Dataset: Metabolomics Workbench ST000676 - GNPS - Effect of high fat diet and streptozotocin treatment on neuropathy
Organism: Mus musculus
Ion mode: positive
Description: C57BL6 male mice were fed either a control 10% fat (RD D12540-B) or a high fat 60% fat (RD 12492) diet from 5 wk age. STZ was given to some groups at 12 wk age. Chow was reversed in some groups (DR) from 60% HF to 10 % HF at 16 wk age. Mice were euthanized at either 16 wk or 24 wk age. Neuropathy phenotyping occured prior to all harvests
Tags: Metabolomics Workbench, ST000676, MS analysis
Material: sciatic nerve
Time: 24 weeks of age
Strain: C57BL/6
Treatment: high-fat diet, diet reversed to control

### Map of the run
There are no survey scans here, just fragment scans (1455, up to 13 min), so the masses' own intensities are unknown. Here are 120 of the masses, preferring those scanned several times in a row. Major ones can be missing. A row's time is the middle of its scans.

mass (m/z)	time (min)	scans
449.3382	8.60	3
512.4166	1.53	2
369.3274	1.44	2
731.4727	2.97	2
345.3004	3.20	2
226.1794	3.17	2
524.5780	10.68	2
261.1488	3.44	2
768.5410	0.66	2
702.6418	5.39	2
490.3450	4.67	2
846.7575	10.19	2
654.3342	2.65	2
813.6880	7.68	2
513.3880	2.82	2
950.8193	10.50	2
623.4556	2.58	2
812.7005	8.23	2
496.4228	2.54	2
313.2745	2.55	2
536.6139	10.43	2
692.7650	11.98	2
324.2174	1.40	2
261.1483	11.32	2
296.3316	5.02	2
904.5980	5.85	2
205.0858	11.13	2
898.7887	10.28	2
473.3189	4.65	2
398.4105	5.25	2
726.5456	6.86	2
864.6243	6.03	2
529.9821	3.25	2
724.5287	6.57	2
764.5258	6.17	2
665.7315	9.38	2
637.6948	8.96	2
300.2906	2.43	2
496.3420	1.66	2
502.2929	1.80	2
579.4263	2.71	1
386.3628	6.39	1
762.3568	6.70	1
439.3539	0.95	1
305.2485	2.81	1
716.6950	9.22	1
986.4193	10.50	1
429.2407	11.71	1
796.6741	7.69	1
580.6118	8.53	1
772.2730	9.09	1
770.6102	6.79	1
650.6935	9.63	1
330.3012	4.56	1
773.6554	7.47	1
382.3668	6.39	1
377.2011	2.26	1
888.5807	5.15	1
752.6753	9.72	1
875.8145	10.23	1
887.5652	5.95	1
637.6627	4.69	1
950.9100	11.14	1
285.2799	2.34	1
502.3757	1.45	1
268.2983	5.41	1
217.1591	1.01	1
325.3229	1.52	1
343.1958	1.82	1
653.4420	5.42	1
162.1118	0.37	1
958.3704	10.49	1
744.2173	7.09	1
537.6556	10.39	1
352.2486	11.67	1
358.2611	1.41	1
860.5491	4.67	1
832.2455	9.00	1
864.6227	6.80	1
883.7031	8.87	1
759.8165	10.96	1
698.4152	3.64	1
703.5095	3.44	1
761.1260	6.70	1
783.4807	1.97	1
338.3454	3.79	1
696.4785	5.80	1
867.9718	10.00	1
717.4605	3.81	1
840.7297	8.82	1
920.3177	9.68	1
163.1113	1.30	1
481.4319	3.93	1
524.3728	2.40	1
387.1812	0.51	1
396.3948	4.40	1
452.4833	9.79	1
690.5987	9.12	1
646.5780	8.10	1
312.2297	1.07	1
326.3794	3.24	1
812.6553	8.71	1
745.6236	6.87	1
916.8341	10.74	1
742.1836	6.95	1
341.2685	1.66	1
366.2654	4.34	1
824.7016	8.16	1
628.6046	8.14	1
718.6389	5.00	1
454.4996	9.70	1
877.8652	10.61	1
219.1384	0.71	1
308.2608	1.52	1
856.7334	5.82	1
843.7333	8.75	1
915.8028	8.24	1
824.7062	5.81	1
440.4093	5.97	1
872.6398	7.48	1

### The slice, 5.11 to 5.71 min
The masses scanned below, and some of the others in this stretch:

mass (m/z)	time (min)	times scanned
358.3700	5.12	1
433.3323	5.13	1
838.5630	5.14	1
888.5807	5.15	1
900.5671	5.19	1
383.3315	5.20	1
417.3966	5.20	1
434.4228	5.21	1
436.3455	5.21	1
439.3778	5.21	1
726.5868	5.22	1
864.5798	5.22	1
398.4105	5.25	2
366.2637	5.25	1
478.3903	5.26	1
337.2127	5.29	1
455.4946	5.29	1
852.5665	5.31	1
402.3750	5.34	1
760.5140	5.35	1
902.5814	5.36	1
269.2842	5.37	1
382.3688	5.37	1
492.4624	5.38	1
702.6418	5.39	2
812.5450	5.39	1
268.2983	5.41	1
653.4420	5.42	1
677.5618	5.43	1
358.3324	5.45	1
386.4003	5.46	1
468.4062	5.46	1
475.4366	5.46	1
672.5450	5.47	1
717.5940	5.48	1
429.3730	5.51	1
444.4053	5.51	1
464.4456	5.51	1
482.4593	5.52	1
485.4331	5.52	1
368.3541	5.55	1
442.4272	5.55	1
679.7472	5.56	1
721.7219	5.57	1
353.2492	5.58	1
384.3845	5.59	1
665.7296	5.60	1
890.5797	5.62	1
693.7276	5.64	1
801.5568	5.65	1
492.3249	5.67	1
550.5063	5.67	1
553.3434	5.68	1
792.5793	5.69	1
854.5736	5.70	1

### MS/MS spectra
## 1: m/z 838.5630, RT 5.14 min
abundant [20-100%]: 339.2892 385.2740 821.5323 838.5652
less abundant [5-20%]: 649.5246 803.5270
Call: Best ion formula, uncertain: C46H81NO10P+.
Annotated peaks: 339.2892 = C21H39O3+; 385.2740 = C25H37O3+; 803.5270 = C46H76O9P+ (H2O + NH3 lost); 821.5323 = C46H78O10P+ (NH3 lost); 838.5652 = precursor

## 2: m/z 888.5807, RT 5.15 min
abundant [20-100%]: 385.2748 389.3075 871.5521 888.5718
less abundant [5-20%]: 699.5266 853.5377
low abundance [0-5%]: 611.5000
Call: Ion formula C50H83NO10P+; adduct and structure open.
Annotated peaks: 385.2748 = C25H37O3+; 853.5377 = C50H78O9P+ (H2O + NH3 lost); 871.5521 = C50H80O10P+ (NH3 lost); 888.5718 = precursor

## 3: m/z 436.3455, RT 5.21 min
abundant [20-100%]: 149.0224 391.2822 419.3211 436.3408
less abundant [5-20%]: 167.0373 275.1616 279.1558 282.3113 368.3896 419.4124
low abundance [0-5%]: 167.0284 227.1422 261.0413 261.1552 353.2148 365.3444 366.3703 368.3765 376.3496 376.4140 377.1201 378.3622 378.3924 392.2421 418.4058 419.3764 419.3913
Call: Ion formula C26H46NO4+; adduct and structure open. A better scan would help confirm this.

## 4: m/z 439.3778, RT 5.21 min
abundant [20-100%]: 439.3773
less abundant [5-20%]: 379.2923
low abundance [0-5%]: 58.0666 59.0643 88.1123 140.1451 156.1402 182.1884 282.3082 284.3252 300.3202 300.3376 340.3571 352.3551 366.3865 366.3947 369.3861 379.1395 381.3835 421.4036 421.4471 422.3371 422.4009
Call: Best ion formula, uncertain: C25H52NaO4+. Another ion of the same compound would help confirm this.

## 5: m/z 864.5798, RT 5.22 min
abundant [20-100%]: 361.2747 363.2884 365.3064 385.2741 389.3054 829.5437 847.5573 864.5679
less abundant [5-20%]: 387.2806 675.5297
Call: Best ion formula, uncertain: C48H83NO10P+.
Annotated peaks: 361.2747 = C23H37O3+; 363.2884 = C23H39O3+; 365.3064 = C23H41O3+; 385.2741 = C25H37O3+; 389.3054 = C25H41O3+; 864.5679 = precursor

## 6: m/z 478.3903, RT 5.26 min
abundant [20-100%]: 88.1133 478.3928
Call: Ion formula C29H52NO4+; adduct and structure open. A better scan would help confirm this.

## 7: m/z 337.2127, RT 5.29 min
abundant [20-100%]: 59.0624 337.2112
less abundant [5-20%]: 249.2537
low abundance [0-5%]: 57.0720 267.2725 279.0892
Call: Best ion formula, uncertain: C18H29N2O4+. Another ion of the same compound would help confirm this.

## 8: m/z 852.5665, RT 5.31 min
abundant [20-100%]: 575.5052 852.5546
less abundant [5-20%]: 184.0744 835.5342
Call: phosphatidylinositol; PI 34:2; C43H79O13P; [M+NH4]+.
Annotated peaks: 575.5052 = C37H67O4+; 835.5342 = C43H80O13P+ (NH3 lost); 852.5546 = precursor

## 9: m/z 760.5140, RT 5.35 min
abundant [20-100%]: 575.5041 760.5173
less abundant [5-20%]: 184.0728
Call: Fragments are those of a phosphatidylserine. Mass fits PS 34:2, C40H74NO10P, as [M+H]+.
Annotated peaks: 575.5041 = C37H67O4+; 760.5173 = precursor

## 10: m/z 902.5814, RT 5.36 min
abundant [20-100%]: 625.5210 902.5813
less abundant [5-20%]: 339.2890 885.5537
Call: Ion C47H85NO13P+, likely [M+NH4]+ of C47H81O13P; structure open.
Annotated peaks: 339.2890 = C21H39O3+; 625.5210 = C41H69O4+; 885.5537 = C47H82O13P+ (NH3 lost); 902.5813 = precursor

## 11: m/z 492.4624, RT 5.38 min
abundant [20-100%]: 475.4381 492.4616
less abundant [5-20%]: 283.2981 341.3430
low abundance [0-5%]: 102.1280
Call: [M+NH4]+ of C28H58O5; a weak lead is CCCCCCCCCCCCCCCCOCC(C)OCC(C)OCC(C)OCC(C)O or something close to it.
Annotated peaks: 475.4381 = C28H59O5+ (NH3 lost); 492.4616 = precursor

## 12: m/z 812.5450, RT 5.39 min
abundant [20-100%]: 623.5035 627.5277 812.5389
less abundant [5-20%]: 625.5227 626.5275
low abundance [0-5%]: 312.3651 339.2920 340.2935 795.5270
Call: Ion formula C44H79NO10P+; adduct and structure open.
Annotated peaks: 625.5227 = C41H69O4+; 626.5275 = C37H73NO4P+; 812.5389 = precursor

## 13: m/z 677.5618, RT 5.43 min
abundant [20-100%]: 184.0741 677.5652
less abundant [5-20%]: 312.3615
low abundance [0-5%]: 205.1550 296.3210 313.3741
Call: sphingomyelin; SM 32:0;O2; C37H77N2O6P; [M+H]+.
Annotated peaks: 184.0741 = C5H15NO4P+; 205.1550 = C9H21N2O3+; 312.3615 = C21H46N+; 677.5652 = precursor

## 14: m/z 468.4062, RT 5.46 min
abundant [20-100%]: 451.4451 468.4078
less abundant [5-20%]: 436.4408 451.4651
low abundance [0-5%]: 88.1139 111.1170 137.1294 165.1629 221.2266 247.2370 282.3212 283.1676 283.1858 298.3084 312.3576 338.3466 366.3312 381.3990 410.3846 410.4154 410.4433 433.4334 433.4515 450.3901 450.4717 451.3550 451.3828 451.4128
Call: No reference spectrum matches. No formula scored well. Low-mass fragments fit 111.1170 C8H15+.

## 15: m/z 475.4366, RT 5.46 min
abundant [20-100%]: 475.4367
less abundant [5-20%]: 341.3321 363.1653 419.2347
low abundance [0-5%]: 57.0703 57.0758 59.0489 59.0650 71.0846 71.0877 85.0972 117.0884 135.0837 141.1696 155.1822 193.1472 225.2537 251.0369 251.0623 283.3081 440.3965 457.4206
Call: Elutes with scan 11, and together they fit one molecule, C28H58O5, as [M+NH4]+ there and [M+H]+ here. From this scan alone: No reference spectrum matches. No formula scored well. Low-mass fragments fit 71.0846 C5H11+, 59.0489 C3H7O+, 57.0703 C4H9+.

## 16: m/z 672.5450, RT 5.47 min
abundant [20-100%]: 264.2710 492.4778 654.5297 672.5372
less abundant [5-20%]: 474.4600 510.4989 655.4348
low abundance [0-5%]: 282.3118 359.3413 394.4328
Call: Fragments are those of a hexosylceramide. Mass fits HexCer 18:1;O2/14:0, C38H73NO8, as [M+H]+. Double-bond positions are not determined.
Annotated peaks: 492.4778 = C32H62NO2+; 654.5297 = C38H72NO7+ (H2O lost); 672.5372 = precursor

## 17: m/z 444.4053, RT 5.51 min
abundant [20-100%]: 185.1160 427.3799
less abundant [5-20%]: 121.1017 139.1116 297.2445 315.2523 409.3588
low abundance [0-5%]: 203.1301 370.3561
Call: Ion formula C26H54NO4+; adduct and structure open.
Annotated peaks: 121.1017 = C9H13+; 139.1116 = C9H15O+; 185.1160 = C10H17O3+; 315.2523 = C18H35O4+; 427.3799 = C26H51O4+ (NH3 lost)

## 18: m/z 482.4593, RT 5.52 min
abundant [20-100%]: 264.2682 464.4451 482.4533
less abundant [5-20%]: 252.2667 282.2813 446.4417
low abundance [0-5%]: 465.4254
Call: Level 3: Cer 18:1;O2/12:0 | C30H59NO3 | [M+H]+.
Annotated peaks: 252.2667 = C17H34N+; 264.2682 = C18H34N+; 464.4451 = C30H58NO2+ (H2O lost); 482.4533 = precursor

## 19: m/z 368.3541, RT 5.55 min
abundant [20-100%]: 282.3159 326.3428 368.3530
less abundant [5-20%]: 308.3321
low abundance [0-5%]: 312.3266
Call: Ion formula C23H46NO2+; adduct and structure open.
Annotated peaks: 282.3159 = C19H40N+ (C4H6O2 lost); 308.3321 = C21H42N+ (C2H4O2 lost); 312.3266 = C20H42NO+ (C3H4O lost); 326.3428 = C21H44NO+ (C2H2O lost); 368.3530 = precursor

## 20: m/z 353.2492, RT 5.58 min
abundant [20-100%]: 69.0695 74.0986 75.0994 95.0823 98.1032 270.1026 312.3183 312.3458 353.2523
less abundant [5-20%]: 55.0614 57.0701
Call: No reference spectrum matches. No formula scored well. Low-mass fragments fit 69.0695 C5H9+, 57.0701 C4H9+.

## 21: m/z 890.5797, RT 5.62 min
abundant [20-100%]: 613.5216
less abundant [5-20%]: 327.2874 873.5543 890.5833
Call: Ion formula C46H85NO13P+; adduct and structure open. Class: Glycerophospholipids.
Annotated peaks: 327.2874 = C20H39O3+; 873.5543 = C46H82O13P+ (NH3 lost); 890.5833 = precursor

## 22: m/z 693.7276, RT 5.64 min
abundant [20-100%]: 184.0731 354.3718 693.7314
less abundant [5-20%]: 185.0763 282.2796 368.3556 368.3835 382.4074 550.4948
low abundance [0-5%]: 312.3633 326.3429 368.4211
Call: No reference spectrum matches. Formula candidates: C45H93N2O2+, score 0.15.

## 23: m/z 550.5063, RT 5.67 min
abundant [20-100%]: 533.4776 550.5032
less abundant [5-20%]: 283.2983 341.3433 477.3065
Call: Ion C31H68NO6+, likely [M+NH4]+ of C31H64O6; structure open.
Annotated peaks: 283.2983 = C19H39O+; 533.4776 = C31H65O6+ (NH3 lost); 550.5032 = precursor
Ranked candidates for C31H64O6 [M+NH4]+: CCCCCCCCCCCCCCCCOCC(C)OCC(C)OCC(C)OCC(C)OCC(C)O (in silico) (0.18); CCCCCCCCCCCCCCCCOC(C)COC(C)COC(C)COC(C)COC(C)CO (in silico) (0.05); something else (0.77)

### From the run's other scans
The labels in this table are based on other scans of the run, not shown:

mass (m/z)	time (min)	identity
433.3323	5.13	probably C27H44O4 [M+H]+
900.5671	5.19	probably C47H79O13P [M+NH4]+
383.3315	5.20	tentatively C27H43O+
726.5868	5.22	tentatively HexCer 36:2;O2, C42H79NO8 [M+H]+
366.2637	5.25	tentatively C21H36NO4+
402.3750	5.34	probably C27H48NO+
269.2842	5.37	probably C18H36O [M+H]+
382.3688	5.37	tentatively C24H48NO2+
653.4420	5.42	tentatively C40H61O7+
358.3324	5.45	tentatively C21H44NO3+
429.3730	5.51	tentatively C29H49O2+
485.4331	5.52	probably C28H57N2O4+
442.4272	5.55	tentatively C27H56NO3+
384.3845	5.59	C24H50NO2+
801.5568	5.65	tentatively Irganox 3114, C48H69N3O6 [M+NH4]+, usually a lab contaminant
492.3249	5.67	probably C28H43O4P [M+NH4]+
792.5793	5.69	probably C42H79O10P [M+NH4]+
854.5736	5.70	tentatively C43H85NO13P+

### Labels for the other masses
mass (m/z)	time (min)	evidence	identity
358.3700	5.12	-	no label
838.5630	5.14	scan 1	tentatively C46H81NO10P+
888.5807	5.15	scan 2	C50H83NO10P+
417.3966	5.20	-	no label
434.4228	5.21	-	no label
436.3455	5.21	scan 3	probably C26H46NO4+
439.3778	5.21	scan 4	tentatively C25H52NaO4+
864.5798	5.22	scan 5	tentatively C48H83NO10P+
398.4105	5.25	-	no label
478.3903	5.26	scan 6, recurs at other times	probably C29H52NO4+ (perhaps background, or a peak's tail)
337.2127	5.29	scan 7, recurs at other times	tentatively C18H29N2O4+ (perhaps background, or a peak's tail)
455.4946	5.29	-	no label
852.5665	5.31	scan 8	PI 34:2, C43H79O13P [M+NH4]+
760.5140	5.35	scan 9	PS 34:2, C40H74NO10P [M+H]+
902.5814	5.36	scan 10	probably C47H81O13P [M+NH4]+
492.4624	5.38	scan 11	tentatively CCCCCCCCCCCCCCCCOCC(C)OCC(C)OCC(C)OCC(C)O or an isomer, C28H58O5 [M+NH4]+, usually a lab contaminant
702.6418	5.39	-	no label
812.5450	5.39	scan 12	C44H79NO10P+
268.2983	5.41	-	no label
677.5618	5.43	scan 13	SM 32:0;O2, C37H77N2O6P [M+H]+
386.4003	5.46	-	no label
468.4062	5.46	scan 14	no label
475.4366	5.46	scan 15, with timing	probably [M+H]+ of the molecule that gives 492.4624 (tentatively CCCCCCCCCCCCCCCCOCC(C)OCC(C)OCC(C)OCC(C)O or an isomer), usually a lab contaminant
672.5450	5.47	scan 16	HexCer 18:1;O2/14:0, C38H73NO8 [M+H]+
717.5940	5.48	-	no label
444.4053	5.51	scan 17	C26H54NO4+
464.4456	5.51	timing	probably [M+H-H2O]+ of the molecule that gives 482.4593 (Cer 18:1;O2/12:0)
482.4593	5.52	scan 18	Cer 18:1;O2/12:0, C30H59NO3 [M+H]+
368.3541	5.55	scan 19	C23H46NO2+
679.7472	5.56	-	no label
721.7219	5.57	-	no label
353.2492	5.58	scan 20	no label
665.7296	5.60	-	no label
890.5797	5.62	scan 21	C46H85NO13P+
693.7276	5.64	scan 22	no label
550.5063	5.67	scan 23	probably C31H64O6 [M+NH4]+
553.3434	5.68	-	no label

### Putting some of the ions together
- At 5.38 min, 2 masses probably come from one molecule, tentatively CCCCCCCCCCCCCCCCOCC(C)OCC(C)OCC(C)OCC(C)O or an isomer (C28H58O5), usually a lab contaminant: 492.4624 [M+NH4]+ and 475.4366 [M+H]+.
- At 5.52 min, 2 masses probably come from one molecule, Cer 18:1;O2/12:0 (C30H59NO3): 482.4593 [M+H]+ and 464.4456 [M+H-H2O]+.